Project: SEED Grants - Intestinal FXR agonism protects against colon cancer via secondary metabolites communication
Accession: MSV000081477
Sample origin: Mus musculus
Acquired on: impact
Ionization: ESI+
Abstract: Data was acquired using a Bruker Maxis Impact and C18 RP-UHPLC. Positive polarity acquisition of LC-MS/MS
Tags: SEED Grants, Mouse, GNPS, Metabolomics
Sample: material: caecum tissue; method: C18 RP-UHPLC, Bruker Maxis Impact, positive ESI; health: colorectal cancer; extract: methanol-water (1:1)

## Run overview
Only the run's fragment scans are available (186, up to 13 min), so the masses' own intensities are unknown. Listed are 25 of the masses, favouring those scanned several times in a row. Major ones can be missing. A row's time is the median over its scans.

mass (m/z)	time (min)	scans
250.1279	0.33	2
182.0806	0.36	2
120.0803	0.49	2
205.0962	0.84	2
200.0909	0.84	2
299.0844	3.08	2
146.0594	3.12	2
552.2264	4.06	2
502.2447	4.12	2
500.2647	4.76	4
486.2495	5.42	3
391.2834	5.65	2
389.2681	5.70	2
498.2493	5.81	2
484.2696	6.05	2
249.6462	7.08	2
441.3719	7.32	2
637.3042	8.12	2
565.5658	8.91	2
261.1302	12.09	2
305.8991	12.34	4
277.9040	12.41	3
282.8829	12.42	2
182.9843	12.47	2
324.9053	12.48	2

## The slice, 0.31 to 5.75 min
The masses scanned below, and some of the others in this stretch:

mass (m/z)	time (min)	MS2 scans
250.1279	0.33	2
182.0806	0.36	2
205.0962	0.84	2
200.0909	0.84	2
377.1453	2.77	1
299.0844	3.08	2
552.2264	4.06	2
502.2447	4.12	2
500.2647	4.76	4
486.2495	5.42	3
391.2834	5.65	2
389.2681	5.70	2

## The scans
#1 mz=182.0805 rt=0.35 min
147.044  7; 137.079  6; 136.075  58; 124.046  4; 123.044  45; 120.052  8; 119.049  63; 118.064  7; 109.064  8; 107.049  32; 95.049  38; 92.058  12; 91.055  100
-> [M+H]+, C9H11NO3, NC(Cc1ccc(O)cc1)C(=O)O, Tyrosine [level 2]. Compound class: Carboxylic acids and derivatives.
Peak assignments:
  91.055: C7H7+ benzyl/tropylium
  95.049: C6H7O+ loss of C3H5NO2
  107.049: C7H7O+ hydroxybenzyl
  119.049: C8H7O+ loss of CH5NO2
  123.044: C7H7O2+ loss of C2H5NO
  136.075: C8H10NO+ tyrosine immonium

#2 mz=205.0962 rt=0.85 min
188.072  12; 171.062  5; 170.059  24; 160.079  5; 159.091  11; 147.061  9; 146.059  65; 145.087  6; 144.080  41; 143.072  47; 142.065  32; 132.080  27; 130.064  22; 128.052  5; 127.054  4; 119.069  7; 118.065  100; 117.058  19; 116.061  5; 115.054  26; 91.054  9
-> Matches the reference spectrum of Tryptophan. Formula C11H12N2O2, ion [M+H]+, structure NC(Cc1c[nH]c2ccccc12)C(=O)O. No standard was run, so an isomer is possible. Class: Organoheterocyclic compounds / Indoles and derivatives.
Peak assignments:
  91.054: C7H7+ loss of C4H6N2O2
  115.054: C9H7+ loss of C2H6N2O2
  117.058: C8H7N+•
  118.065: C8H8N+ loss of C3H5NO2
  127.054: C10H7+ loss of CH6N2O2
  130.064: C9H8N+ indolylmethyl (quinolinium)
  132.080: C9H10N+ loss of C2H3NO2
  142.065: C10H8N+ loss of CH5NO2
  143.072: C10H9N+•
  144.080: C10H10N+ loss of CH3NO2
  146.059: C9H8NO+ loss of C2H5NO
  159.091: C10H11N2+ tryptophan immonium
  170.059: C11H8NO+ loss of H2O + NH3

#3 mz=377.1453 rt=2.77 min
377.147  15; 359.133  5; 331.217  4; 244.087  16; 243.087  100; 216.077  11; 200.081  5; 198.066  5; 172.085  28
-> Riboflavin, Cc1cc2nc3c(=O)[nH]c(=O)nc-3n(CC(O)C(O)C(O)CO)c2cc1C; C17H20N4O6, [M+H]+. No standard was run. Likely class: Pteridines and derivatives.
Peak assignments:
  172.085: C10H10N3+
  198.066: C11H8N3O+ loss of C6H13NO5
  200.081: C11H10N3O+ loss of C6H11NO5
  216.077: C11H10N3O2+ loss of C6H11NO4
  244.087: C16H10N3+
  359.133: C17H19N4O5+ loss of H2O
  377.147: precursor
Ranked candidates for C17H20N4O6 [M+H]+:
  Riboflavin, Cc1cc2nc3c(=O)[nH]c(=O)nc-3n(CC(O)C(O)C(O)CO)c2cc1C, p=0.92
  other, p=0.08

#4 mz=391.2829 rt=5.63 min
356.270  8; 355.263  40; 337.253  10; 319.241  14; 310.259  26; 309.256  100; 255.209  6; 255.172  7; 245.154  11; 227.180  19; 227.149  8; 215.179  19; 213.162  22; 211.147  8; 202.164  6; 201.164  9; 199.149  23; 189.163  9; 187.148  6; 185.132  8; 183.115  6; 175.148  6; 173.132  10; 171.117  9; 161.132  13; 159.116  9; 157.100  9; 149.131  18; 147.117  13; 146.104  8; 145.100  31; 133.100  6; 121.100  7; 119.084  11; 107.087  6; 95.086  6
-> Neutral formula C24H38O4 ([M+H]+); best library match 12-Ketolithocholic acid, SMILES CC(CCC(=O)O)C1CCC2C3CCC4CC(O)CCC4(C)C3CC(=O)C12C. Belongs to Steroids and steroid derivatives.
Peak assignments:
  95.086: C7H11+
  121.100: C9H13+
  133.100: C10H13+
  145.100: C11H13+
  147.117: C11H15+
  149.131: C11H17+
  157.100: C12H13+
  159.116: C12H15+
  161.132: C12H17+
  171.117: C13H15+
  173.132: C13H17+
  175.148: C13H19+
  185.132: C14H17+
  187.148: C14H19+
  213.162: C16H21+ loss of C8H18O4
  215.179: C16H23+ loss of C8H16O4
  227.180: C17H23+ loss of C7H16O4
  309.256: C23H33+
  319.241: C24H31+
  337.253: C24H33O+ loss of 3 H2O
  355.263: C24H35O2+ loss of 2 H2O

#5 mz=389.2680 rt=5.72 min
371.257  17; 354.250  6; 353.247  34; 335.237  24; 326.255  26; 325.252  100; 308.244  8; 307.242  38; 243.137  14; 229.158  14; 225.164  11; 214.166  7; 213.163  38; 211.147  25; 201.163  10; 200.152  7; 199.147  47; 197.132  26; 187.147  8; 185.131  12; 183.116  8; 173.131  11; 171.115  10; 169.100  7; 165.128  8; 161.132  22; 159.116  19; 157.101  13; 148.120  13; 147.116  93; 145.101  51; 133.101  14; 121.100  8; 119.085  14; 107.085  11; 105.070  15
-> Composition C24H37O4+; not identified further. Likely class: Steroids and steroid derivatives.
Peak assignments:
  105.070: C8H9+
  107.085: C8H11+
  119.085: C9H11+
  133.101: C10H13+
  145.101: C11H13+
  147.116: C11H15+
  157.101: C12H13+
  159.116: C12H15+
  161.132: C12H17+
  165.128: C11H17O+
  169.100: C13H13+
  173.131: C13H17+
  183.116: C14H15+
  185.131: C14H17+
  187.147: C14H19+
  197.132: C15H17+ loss of C9H20O4
  199.147: C15H19+ loss of C9H18O4
  201.163: C15H21+ loss of C9H16O4
  211.147: C16H19+ loss of C8H18O4
  213.163: C16H21+ loss of C8H16O4
  225.164: C17H21+ loss of C7H16O4
  229.158: C16H21O+ loss of C8H16O3
  243.137: C16H19O2+ loss of C8H18O2
  307.242: C23H31+
  325.252: C23H33O+ loss of CH2O2 + H2O
  335.237: C24H31O+ loss of 3 H2O
  353.247: C24H33O2+ loss of 2 H2O
  371.257: C24H35O3+ loss of H2O

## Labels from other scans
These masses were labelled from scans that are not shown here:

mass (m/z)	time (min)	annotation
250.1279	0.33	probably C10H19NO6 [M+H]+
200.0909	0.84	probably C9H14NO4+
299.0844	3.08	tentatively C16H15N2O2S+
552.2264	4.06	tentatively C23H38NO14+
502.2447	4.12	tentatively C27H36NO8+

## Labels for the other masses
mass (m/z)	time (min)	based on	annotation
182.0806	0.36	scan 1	putatively Tyrosine, C9H11NO3 [M+H]+
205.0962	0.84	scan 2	putatively Tryptophan, C11H12N2O2 [M+H]+
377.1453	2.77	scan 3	Riboflavin, C17H20N4O6 [M+H]+
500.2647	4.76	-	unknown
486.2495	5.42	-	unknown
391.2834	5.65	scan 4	putatively 12-Ketolithocholic acid, C24H38O4 [M+H]+
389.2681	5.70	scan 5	C24H37O4+